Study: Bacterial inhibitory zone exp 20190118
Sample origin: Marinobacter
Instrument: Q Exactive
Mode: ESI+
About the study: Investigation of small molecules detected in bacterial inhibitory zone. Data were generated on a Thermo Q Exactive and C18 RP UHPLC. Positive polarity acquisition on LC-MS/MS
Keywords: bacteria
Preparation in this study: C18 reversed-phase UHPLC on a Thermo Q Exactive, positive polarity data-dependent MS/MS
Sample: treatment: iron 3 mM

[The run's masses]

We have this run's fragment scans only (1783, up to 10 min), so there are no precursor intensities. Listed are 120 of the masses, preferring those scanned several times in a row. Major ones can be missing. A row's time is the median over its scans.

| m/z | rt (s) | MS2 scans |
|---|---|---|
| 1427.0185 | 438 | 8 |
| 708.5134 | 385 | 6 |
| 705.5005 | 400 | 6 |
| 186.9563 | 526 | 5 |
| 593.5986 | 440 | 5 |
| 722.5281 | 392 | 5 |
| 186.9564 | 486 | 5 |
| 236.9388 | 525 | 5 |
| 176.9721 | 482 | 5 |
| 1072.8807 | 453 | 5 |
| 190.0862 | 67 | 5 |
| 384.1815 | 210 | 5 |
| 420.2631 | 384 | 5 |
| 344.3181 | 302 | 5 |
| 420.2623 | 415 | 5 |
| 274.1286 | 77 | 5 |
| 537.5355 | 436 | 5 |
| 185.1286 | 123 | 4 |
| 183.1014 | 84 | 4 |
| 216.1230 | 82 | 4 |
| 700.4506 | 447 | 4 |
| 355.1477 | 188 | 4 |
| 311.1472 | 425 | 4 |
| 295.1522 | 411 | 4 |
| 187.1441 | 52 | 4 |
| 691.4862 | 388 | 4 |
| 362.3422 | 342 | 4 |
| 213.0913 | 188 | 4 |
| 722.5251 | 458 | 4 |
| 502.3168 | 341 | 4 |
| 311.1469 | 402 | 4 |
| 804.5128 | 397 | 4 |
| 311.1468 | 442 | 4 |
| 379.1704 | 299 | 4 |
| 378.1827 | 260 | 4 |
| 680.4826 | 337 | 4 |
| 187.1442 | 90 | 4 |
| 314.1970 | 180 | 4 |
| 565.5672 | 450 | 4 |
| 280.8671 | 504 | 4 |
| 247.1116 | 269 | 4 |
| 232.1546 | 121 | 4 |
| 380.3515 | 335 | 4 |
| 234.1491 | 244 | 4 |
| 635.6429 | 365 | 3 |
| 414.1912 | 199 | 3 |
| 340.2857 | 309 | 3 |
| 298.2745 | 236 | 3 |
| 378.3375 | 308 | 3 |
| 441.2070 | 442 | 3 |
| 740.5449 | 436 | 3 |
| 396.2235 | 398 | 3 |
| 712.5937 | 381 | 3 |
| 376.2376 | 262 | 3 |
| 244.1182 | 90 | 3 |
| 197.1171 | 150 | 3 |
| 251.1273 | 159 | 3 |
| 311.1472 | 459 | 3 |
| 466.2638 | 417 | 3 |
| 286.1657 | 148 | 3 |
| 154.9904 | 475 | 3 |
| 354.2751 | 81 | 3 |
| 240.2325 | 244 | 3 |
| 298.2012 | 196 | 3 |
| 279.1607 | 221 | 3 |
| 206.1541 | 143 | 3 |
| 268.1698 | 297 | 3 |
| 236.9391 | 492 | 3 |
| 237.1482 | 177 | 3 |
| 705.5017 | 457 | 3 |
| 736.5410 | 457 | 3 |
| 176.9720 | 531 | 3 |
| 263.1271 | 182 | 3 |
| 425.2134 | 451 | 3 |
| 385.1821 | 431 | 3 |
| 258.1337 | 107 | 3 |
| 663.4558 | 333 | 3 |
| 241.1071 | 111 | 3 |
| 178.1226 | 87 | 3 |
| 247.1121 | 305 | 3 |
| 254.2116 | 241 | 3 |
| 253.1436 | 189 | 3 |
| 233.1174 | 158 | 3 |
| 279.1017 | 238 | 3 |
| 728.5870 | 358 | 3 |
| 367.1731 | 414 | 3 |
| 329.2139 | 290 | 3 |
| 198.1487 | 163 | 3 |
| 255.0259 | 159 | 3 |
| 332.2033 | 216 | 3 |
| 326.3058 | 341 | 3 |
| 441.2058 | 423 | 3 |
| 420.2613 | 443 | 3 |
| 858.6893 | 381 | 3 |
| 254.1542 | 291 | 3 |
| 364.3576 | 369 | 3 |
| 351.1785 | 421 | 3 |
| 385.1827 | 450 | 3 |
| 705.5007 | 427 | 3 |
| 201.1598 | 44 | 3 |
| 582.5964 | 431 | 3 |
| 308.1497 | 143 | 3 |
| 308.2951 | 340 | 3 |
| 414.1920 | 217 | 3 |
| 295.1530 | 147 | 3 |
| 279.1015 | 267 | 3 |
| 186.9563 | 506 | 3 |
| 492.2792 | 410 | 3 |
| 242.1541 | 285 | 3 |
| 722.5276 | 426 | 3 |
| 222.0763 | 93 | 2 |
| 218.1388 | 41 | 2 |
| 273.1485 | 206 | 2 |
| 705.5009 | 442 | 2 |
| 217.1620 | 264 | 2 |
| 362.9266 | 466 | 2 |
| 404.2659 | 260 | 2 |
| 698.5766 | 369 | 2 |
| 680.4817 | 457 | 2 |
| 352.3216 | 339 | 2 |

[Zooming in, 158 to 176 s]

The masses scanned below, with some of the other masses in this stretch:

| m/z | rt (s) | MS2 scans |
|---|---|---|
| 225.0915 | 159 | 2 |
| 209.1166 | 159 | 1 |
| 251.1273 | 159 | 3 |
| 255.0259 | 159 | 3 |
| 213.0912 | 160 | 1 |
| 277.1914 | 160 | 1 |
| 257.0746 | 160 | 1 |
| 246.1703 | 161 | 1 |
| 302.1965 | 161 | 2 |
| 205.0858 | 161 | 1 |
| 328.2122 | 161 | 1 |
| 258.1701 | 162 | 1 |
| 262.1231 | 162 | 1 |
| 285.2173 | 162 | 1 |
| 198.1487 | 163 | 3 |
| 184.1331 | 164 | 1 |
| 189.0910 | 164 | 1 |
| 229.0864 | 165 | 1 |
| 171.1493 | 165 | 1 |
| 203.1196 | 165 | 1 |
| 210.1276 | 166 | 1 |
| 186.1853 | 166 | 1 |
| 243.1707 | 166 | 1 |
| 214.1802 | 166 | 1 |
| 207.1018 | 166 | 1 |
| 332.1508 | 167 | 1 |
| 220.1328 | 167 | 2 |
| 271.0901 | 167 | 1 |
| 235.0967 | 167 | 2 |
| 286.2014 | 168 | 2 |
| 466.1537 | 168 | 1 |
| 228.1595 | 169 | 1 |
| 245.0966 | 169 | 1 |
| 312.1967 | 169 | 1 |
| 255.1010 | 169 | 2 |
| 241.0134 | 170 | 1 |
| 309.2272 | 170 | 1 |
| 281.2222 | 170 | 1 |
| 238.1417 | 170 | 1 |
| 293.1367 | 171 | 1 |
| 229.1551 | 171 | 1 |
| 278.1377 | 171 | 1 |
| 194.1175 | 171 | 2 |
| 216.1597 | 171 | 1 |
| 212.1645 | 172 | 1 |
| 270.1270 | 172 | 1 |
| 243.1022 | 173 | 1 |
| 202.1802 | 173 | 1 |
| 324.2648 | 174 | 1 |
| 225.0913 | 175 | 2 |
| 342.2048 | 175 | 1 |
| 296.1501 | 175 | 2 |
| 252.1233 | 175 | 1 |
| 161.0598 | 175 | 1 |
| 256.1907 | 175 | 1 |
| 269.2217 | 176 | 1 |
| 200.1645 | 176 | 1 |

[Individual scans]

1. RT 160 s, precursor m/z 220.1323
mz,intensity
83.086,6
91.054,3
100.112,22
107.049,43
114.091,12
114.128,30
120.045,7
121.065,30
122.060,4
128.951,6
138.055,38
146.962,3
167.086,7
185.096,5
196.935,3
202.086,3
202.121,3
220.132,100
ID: Tentative composition C11H19NNaO2+. Another ion of the same compound would help confirm this. Estimated probability 0.69.
Fragment ions:
  m/z 220.132 C11H19NNaO2+ precursor
  m/z 202.121 C11H17NNaO+ (H2O lost)
  m/z 122.060 C7H8NO+
  m/z 121.065 C8H9O+
  m/z 114.128 C7H16N+
  m/z 114.091 C6H12NO+
  m/z 107.049 C7H7O+
  m/z 100.112 C6H14N+
  m/z 91.054 C7H7+
  m/z 83.086 C6H11+

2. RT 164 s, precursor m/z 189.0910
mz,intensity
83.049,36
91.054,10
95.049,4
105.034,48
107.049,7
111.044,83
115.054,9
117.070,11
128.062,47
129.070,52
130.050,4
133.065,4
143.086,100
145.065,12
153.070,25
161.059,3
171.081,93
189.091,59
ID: Ion formula C12H13O2+; adduct and structure open. Estimated probability 1.00.
Fragment ions:
  m/z 189.091 C12H13O2+ precursor
  m/z 171.081 C12H11O+ (H2O lost)
  m/z 153.070 C12H9+ (2 H2O lost)
  m/z 145.065 C10H9O+ (C2H4O lost)
  m/z 143.086 C11H11+ (CH2O2 lost)
  m/z 129.070 C10H9+ (C2H4O2 lost)
  m/z 128.062 C10H8+•
  m/z 117.070 C9H9+ (C3H4O2 lost)
  m/z 115.054 C9H7+ (C3H6O2 lost)
  m/z 111.044 C6H7O2+ (C6H6 lost)
  m/z 107.049 C7H7O+ (C5H6O lost)
  m/z 105.034 C7H5O+ (C5H8O lost)
  m/z 91.054 C7H7+ (C5H6O2 lost)
  m/z 83.049 C5H7O+

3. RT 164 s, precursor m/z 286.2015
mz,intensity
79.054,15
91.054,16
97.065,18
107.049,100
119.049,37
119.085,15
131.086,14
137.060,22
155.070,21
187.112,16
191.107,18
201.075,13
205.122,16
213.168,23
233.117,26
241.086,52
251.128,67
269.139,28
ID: Tentative composition C15H28NO4+. Estimated probability 0.72.
Fragment ions:
  m/z 205.122 C13H17O2+
  m/z 191.107 C12H15O2+
  m/z 187.112 C13H15O+
  m/z 155.070 C8H11O3+
  m/z 137.060 C8H9O2+
  m/z 131.086 C10H11+
  m/z 119.085 C9H11+
  m/z 119.049 C8H7O+
  m/z 107.049 C7H7O+
  m/z 97.065 C6H9O+
  m/z 91.054 C7H7+
  m/z 79.054 C6H7+

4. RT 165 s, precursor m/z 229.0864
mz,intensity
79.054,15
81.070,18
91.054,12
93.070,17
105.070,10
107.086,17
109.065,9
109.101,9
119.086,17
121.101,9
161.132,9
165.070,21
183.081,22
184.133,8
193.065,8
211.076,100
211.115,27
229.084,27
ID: Likely formula C14H12O3 ([M+H]+, ion C14H13O3+). Estimated probability 0.85.
Fragment ions:
  m/z 229.084 C14H13O3+ precursor
  m/z 211.076 C14H11O2+ (H2O lost)
  m/z 193.065 C14H9O+ (2 H2O lost)
  m/z 183.081 C13H11O+ (CH2O2 lost)
  m/z 165.070 C13H9+ (CH2O2 + H2O lost)
  m/z 109.065 C7H9O+
  m/z 105.070 C8H9+
  m/z 93.070 C7H9+
  m/z 91.054 C7H7+
  m/z 81.070 C6H9+
  m/z 79.054 C6H7+
Possible structures for C14H12O3 [M+H]+ (probability):
  Resveratrol, Oc1ccc(C=Cc2cc(O)cc(O)c2)cc1 (45%)
  not listed (55%)

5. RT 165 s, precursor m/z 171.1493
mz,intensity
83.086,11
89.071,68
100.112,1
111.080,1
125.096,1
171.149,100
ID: Likely formula C9H18N2O ([M+H]+, ion C9H19N2O+). Estimated probability 0.93.
Fragment ions:
  m/z 171.149 C9H19N2O+ precursor
  m/z 89.071 C3H9N2O+ (C6H10 lost)
  m/z 83.086 C6H11+ (C3H8N2O lost)
Possible structures for C9H18N2O [M+H]+ (probability):
  2-amino-N-cyclohexylpropanamide, CC(N)C(=O)NC1CCCCC1 (8%)
  2-(methylamino)-N-(1-methylcyclopentyl)acetamide, CNCC(=O)NC1(C)CCCC1 (4%)
  1-Cyclohexyl-3-ethylurea, CCNC(=O)NC1CCCCC1 (4%)
  not listed (84%)

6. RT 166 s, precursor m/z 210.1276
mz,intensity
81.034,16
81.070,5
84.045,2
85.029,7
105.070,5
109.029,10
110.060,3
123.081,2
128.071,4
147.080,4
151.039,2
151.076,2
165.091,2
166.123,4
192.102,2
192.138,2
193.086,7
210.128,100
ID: Fragments with one fitting formula: 105.070 C8H9+, 81.070 C6H9+.

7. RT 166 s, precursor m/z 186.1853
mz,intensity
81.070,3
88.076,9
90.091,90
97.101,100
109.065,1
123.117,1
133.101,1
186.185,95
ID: Likely formula C11H23NO ([M+H]+, ion C11H24NO+). Estimated probability 0.80.
Fragment ions:
  m/z 186.185 C11H24NO+ precursor
  m/z 97.101 C7H13+ (C4H11NO lost)
  m/z 90.091 C4H12NO+ (C7H12 lost)
  m/z 88.076 C4H10NO+ (C7H14 lost)

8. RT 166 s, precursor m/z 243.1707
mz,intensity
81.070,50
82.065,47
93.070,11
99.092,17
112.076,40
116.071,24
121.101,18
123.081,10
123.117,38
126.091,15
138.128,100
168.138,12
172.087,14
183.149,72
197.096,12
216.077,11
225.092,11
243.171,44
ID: Likely formula C12H22N2O3 ([M+H]+, ion C12H23N2O3+). Estimated probability 0.82.
Fragment ions:
  m/z 243.171 C12H23N2O3+ precursor
  m/z 183.149 C10H19N2O+ (C2H4O2 lost)
  m/z 168.138 C10H18NO+ (C2H5NO2 lost)
  m/z 138.128 C9H16N+
  m/z 126.091 C7H12NO+
  m/z 123.117 C9H15+
  m/z 121.101 C9H13+
  m/z 116.071 C5H10NO2+
  m/z 112.076 C6H10NO+
  m/z 99.092 C5H11N2+
  m/z 93.070 C7H9+
  m/z 82.065 C5H8N+
  m/z 81.070 C6H9+

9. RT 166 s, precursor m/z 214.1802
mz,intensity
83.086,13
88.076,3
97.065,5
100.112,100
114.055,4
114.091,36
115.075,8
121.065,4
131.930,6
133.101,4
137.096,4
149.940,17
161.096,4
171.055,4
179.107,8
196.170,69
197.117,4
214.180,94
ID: Ion formula C12H24NO2+; adduct and structure open. Estimated probability 1.00.
Fragment ions:
  m/z 214.180 C12H24NO2+ precursor
  m/z 196.170 C12H22NO+ (H2O lost)
  m/z 115.075 C6H11O2+ (C6H13N lost)
  m/z 114.091 C6H12NO+
  m/z 100.112 C6H14N+
  m/z 97.065 C6H9O+
  m/z 83.086 C6H11+

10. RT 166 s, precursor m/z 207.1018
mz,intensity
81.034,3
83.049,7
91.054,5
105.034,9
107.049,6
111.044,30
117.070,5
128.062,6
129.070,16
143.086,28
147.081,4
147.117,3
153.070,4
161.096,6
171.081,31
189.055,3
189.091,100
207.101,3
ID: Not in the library, but it fragments like Butylidenephthalide (CCCC=C1OC(=O)c2ccccc21) offset by +18.0106 = +H2O. 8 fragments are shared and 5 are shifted. Ion formula C12H15O3+. The formula is firmer than the structure.
Fragment ions:
  m/z 207.101 C12H15O3+ precursor
  m/z 189.091 C12H13O2+ (H2O lost)
  m/z 171.081 C12H11O+ (2 H2O lost)
  m/z 161.096 C11H13O+ (CH2O2 lost)
  m/z 153.070 C12H9+ (3 H2O lost)
  m/z 147.081 C10H11O+ (C2H4O2 lost)
  m/z 143.086 C11H11+ (CH2O2 + H2O lost)
  m/z 129.070 C10H9+ (C2H6O3 lost)
  m/z 117.070 C9H9+ (C3H6O3 lost)
  m/z 91.054 C7H7+

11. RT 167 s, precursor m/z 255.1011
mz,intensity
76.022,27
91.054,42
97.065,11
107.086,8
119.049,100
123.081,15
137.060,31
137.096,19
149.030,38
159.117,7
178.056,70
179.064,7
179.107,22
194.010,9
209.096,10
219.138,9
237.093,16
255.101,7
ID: Likely formula C16H14O3 ([M+H]+, ion C16H15O3+). Estimated probability 0.83.
Fragment ions:
  m/z 255.101 C16H15O3+ precursor
  m/z 237.093 C16H13O2+ (H2O lost)
  m/z 209.096 C15H13O+ (CH2O2 lost)
  m/z 137.060 C8H9O2+
  m/z 119.049 C8H7O+
  m/z 107.086 C8H11+
  m/z 97.065 C6H9O+
  m/z 91.054 C7H7+

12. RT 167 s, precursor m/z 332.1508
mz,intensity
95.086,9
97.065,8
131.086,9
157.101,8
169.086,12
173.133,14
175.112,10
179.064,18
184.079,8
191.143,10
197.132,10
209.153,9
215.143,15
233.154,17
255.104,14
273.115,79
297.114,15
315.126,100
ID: Precursor loses NH3 to 315.126, H2O + NH3 to 297.114. Fragments with one fitting formula: 173.133 C13H17+, 157.101 C12H13+, 131.086 C10H11+, 95.086 C7H11+.

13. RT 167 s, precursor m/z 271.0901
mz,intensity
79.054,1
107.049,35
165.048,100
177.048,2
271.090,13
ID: Likely formula C15H14N2OS ([M+H]+, ion C15H15N2OS+). Estimated probability 1.00.
Fragment ions:
  m/z 271.090 C15H15N2OS+ precursor
  m/z 165.048 C8H9N2S+
  m/z 107.049 C7H7O+

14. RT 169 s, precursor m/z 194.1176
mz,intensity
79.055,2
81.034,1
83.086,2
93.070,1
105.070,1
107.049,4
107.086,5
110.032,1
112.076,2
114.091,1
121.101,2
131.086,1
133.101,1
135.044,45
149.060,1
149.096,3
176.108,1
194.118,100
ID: Ion formula C11H16NO2+; adduct and structure open. Estimated probability 1.00.
Fragment ions:
  m/z 194.118 C11H16NO2+ precursor
  m/z 149.096 C10H13O+ (CH3NO lost)
  m/z 135.044 C8H7O2+ (C3H9N lost)
  m/z 121.101 C9H13+ (C2H3NO2 lost)
  m/z 107.086 C8H11+ (C3H5NO2 lost)
  m/z 107.049 C7H7O+ (C4H9NO lost)
  m/z 83.086 C6H11+
Possible structures for C11H16NO2 [M]+ (probability):
  (4-carboxyphenyl)methyl-trimethylazanium, C[N+](C)(C)Cc1ccc(C(=O)O)cc1 (27%)
  not listed (73%)

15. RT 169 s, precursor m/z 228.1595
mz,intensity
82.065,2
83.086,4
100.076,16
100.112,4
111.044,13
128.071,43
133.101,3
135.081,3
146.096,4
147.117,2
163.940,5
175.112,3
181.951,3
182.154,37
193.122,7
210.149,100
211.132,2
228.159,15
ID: Likely formula C12H21NO3 ([M+H]+, ion C12H22NO3+). Estimated probability 0.99.
Fragment ions:
  m/z 228.159 C12H22NO3+ precursor
  m/z 210.149 C12H20NO2+ (H2O lost)
  m/z 193.122 C12H17O2+ (H2O + NH3 lost)
  m/z 182.154 C11H20NO+ (CH2O2 lost)
  m/z 128.071 C6H10NO2+
  m/z 111.044 C6H7O2+
  m/z 100.076 C5H10NO+
  m/z 83.086 C6H11+
Possible structures for C12H21NO3 [M+H]+ (probability):
  6-(cyclohexylamino)-6-oxohexanoic acid, O=C(O)CCCCC(=O)NC1CCCCC1 (10%)
  not listed (90%)

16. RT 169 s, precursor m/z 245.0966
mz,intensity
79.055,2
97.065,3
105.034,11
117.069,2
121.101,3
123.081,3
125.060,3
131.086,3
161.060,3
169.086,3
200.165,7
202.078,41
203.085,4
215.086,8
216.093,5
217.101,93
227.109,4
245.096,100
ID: Ion formula C18H13O+; adduct and structure open. Estimated probability 1.00.
Fragment ions:
  m/z 245.096 C18H13O+ precursor
  m/z 217.101 C17H13+ (CO lost)
  m/z 215.086 C17H11+ (CH2O lost)
  m/z 203.085 C16H11+ (C2H2O lost)
  m/z 202.078 C16H10+•
  m/z 105.034 C7H5O+

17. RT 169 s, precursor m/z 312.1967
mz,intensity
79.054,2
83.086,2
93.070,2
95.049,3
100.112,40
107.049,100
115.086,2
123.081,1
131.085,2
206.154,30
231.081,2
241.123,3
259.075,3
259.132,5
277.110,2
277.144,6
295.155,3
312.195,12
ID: Likely formula C20H25NO2 ([M+H]+, ion C20H26NO2+). Estimated probability 0.90.
Fragment ions:
  m/z 312.195 C20H26NO2+ precursor
  m/z 206.154 C13H20NO+
  m/z 107.049 C7H7O+
  m/z 100.112 C6H14N+

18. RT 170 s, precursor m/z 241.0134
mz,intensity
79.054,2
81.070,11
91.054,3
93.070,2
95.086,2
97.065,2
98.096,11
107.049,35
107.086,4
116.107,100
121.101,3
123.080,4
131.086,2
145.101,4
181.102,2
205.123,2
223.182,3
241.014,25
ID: Unknown.

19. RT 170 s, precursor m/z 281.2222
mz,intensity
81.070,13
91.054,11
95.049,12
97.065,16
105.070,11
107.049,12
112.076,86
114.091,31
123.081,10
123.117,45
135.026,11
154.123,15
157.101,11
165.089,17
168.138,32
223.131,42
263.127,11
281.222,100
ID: Ion formula C16H29N2O2+; adduct and structure open. Estimated probability 0.91.
Fragment ions:
  m/z 281.222 C16H29N2O2+ precursor
  m/z 168.138 C10H18NO+
  m/z 154.123 C9H16NO+
  m/z 123.117 C9H15+
  m/z 114.091 C6H12NO+
  m/z 112.076 C6H10NO+
  m/z 107.049 C7H7O+
  m/z 105.070 C8H9+
  m/z 97.065 C6H9O+
  m/z 95.049 C6H7O+
  m/z 91.054 C7H7+
  m/z 81.070 C6H9+

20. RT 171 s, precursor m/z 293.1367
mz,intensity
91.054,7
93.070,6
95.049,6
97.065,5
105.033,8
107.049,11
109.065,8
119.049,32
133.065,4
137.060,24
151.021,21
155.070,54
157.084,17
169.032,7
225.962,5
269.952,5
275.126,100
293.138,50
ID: Candidate ion formulas, none certain: C14H20F3O3+ 0.21; C14H22NaO5+ 0.15. Precursor loses H2O to 275.126. Fragments with one fitting formula: 93.070 C7H9+, 91.054 C7H7+.

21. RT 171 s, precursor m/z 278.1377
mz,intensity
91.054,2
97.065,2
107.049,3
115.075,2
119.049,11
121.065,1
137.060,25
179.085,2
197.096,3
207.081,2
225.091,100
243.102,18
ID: Likely formula C15H16O4 ([M+NH4]+, ion C15H20NO4+). Estimated probability 0.92.
Fragment ions:
  m/z 243.102 C15H15O3+ (H2O + NH3 lost)
  m/z 225.091 C15H13O2+ (2 H2O + NH3 lost)
  m/z 137.060 C8H9O2+
  m/z 119.049 C8H7O+
Possible structures for C15H16O4 [M+NH4]+ (probability):
  OCc1cc(Cc2ccc(O)c(CO)c2)ccc1O (13%)
  OCc1cccc(Cc2cccc(CO)c2O)c1O (11%)
  OCc1ccc(O)c(Cc2cc(CO)ccc2O)c1 (6%)
  not listed (70%)

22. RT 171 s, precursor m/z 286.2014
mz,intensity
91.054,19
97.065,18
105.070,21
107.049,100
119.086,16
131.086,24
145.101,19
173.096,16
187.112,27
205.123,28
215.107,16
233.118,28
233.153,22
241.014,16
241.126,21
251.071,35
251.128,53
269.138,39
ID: Likely formula C15H24O4 ([M+NH4]+, ion C15H28NO4+). Estimated probability 0.86.
Fragment ions:
  m/z 233.153 C15H21O2+ (2 H2O + NH3 lost)
  m/z 205.123 C13H17O2+
  m/z 187.112 C13H15O+
  m/z 173.096 C12H13O+
  m/z 145.101 C11H13+
  m/z 131.086 C10H11+
  m/z 119.086 C9H11+
  m/z 107.049 C7H7O+
  m/z 105.070 C8H9+
  m/z 97.065 C6H9O+
  m/z 91.054 C7H7+

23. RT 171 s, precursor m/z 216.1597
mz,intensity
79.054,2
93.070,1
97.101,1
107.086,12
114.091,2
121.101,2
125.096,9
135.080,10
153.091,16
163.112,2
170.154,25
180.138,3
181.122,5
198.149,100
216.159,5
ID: Likely formula C11H21NO3 ([M+H]+, ion C11H22NO3+). Estimated probability 0.80.
Fragment ions:
  m/z 216.159 C11H22NO3+ precursor
  m/z 198.149 C11H20NO2+ (H2O lost)
  m/z 181.122 C11H17O2+ (H2O + NH3 lost)
  m/z 170.154 C10H20NO+ (CH2O2 lost)
  m/z 153.091 C9H13O2+
  m/z 135.080 C9H11O+
  m/z 125.096 C8H13O+ (C3H9NO2 lost)
  m/z 107.086 C8H11+
Possible structures for C11H21NO3 [M+H]+ (probability):
  CN(C)C(=O)CCCCCCCC(=O)O (in silico) (19%)
  not listed (81%)

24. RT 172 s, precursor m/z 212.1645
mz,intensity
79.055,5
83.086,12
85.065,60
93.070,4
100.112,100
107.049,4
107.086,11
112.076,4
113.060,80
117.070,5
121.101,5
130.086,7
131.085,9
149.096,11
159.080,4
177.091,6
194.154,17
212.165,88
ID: Ion formula C12H22NO2+; adduct and structure open. Estimated probability 1.00.
Fragment ions:
  m/z 212.165 C12H22NO2+ precursor
  m/z 194.154 C12H20NO+ (H2O lost)
  m/z 149.096 C10H13O+
  m/z 131.085 C10H11+
  m/z 130.086 C6H12NO2+ (C6H10 lost)
  m/z 121.101 C9H13+ (C3H9NO2 lost)
  m/z 117.070 C9H9+
  m/z 113.060 C6H9O2+ (C6H13N lost)
  m/z 112.076 C6H10NO+
  m/z 107.086 C8H11+
  m/z 107.049 C7H7O+
  m/z 100.112 C6H14N+
  m/z 93.070 C7H9+
  m/z 85.065 C5H9O+
  m/z 83.086 C6H11+
  m/z 79.055 C6H7+

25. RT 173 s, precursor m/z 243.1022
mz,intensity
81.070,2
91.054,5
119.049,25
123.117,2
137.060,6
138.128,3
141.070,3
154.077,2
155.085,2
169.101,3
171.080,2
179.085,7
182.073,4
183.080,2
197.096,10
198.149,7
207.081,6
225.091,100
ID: Elutes with scan 21, and the two masses fit one molecule, C15H16O4, as [M+NH4]+ there and [M+H-H2O]+ here. That would make the ion C15H15O3+.
Fragment ions:
  m/z 225.091 C15H13O2+ (H2O lost)
  m/z 207.081 C15H11O+ (2 H2O lost)
  m/z 197.096 C14H13O+ (CH2O2 lost)
  m/z 179.085 C14H11+ (CH2O2 + H2O lost)
  m/z 137.060 C8H9O2+
  m/z 119.049 C8H7O+
  m/z 91.054 C7H7+

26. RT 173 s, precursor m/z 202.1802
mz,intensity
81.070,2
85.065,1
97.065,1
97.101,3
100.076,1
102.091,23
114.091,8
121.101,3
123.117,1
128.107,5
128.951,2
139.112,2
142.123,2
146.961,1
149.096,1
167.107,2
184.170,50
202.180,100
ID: Ion formula C11H24NO2+; adduct and structure open. Estimated probability 1.00.
Fragment ions:
  m/z 202.180 C11H24NO2+ precursor
  m/z 184.170 C11H22NO+ (H2O lost)
  m/z 121.101 C9H13+
  m/z 97.101 C7H13+

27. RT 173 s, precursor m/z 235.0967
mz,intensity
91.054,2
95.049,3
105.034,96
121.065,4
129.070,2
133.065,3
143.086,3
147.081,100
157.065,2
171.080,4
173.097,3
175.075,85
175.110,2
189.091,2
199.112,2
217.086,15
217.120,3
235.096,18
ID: Ion formula C13H15O4+; adduct and structure open. Estimated probability 1.00.
Fragment ions:
  m/z 235.096 C13H15O4+ precursor
  m/z 217.086 C13H13O3+ (H2O lost)
  m/z 175.075 C11H11O2+ (C2H4O2 lost)
  m/z 147.081 C10H11O+ (C3H4O3 lost)
  m/z 105.034 C7H5O+

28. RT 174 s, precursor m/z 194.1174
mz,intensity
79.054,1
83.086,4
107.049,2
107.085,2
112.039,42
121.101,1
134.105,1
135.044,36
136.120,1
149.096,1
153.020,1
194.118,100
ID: Likely formula C11H15NO2 ([M+H]+, ion C11H16NO2+). Estimated probability 0.92.
Fragment ions:
  m/z 194.118 C11H16NO2+ precursor
  m/z 135.044 C8H7O2+ (C3H9N lost)
  m/z 112.039 C5H6NO2+ (C6H10 lost)
  m/z 107.049 C7H7O+ (C4H9NO lost)
  m/z 83.086 C6H11+
Possible structures for C11H15NO2 [M+H]+ (probability):
  N-cyclohexylfuran-2-carboxamide, O=C(NC1CCCCC1)c1ccco1 (14%)
  3-(cyclohexylmethyl)pyrrole-2,5-dione, O=C1C=C(CC2CCCCC2)C(=O)N1 (6%)
  1-cyclohexyl-3-methylpyrrole-2,5-dione, CC1=CC(=O)N(C2CCCCC2)C1=O (5%)
  1-cyclohexyl-3-azabicyclo[3.1.0]hexane-2,4-dione, O=C1NC(=O)C2(C3CCCCC3)CC12 (3%)
  not listed (72%)

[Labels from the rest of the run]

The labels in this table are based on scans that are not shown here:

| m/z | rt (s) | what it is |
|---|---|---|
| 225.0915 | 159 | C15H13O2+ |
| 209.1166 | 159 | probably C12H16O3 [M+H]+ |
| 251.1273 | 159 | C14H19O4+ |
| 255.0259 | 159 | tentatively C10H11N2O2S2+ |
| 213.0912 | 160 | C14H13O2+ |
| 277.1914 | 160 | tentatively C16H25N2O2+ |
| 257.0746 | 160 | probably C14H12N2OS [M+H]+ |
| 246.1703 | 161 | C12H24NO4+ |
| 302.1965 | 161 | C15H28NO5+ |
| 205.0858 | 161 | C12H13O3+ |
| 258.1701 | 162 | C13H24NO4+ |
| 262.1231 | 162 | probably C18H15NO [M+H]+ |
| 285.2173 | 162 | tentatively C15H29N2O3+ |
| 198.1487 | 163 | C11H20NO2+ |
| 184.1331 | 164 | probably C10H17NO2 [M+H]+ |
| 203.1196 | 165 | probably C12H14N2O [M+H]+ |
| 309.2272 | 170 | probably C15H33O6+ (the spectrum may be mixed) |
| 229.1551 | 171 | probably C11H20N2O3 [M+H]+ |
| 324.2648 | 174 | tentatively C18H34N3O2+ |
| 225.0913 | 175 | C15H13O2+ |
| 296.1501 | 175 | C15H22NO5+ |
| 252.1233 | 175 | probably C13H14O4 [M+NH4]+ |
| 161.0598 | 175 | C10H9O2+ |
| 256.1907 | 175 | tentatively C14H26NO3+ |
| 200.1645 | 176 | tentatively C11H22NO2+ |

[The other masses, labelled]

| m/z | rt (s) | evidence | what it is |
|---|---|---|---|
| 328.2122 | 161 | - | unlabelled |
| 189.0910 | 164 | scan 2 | C12H13O2+ |
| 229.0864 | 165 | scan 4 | probably C14H12O3 [M+H]+ |
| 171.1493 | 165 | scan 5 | probably C9H18N2O [M+H]+ |
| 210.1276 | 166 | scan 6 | unlabelled |
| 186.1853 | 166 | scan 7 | probably C11H23NO [M+H]+ |
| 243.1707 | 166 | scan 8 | probably C12H22N2O3 [M+H]+ |
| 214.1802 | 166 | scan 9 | C12H24NO2+ |
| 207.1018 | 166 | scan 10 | C12H15O3+ |
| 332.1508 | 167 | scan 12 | unlabelled |
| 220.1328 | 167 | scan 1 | tentatively C11H19NNaO2+ |
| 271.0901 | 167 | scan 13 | probably C15H14N2OS [M+H]+ |
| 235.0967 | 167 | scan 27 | C13H15O4+ |
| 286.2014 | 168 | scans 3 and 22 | probably C15H24O4 [M+NH4]+ |
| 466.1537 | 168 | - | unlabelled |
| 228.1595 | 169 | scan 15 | probably C12H21NO3 [M+H]+ |
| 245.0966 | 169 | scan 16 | C18H13O+ |
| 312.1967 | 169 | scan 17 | probably C20H25NO2 [M+H]+ |
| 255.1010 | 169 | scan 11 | probably C16H14O3 [M+H]+ |
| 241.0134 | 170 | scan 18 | unlabelled |
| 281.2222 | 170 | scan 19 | C16H29N2O2+ |
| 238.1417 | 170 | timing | probably [M+Na]+ of the molecule that gives 216.1597 (C11H21NO3) |
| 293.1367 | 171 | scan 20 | unlabelled |
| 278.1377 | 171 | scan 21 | probably C15H16O4 [M+NH4]+ |
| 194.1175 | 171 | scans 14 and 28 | probably C11H15NO2 [M+H]+ |
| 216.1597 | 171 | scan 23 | probably C11H21NO3 [M+H]+ |
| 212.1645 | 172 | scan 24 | C12H22NO2+ |
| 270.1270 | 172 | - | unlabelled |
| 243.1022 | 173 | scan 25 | C15H15O3+ |
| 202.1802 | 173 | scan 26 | C11H24NO2+ |
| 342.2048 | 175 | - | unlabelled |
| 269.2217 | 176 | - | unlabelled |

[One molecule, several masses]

- At 171 s, 2 masses probably come from one molecule, C11H21NO3: 216.1597 [M+H]+ and 238.1417 [M+Na]+.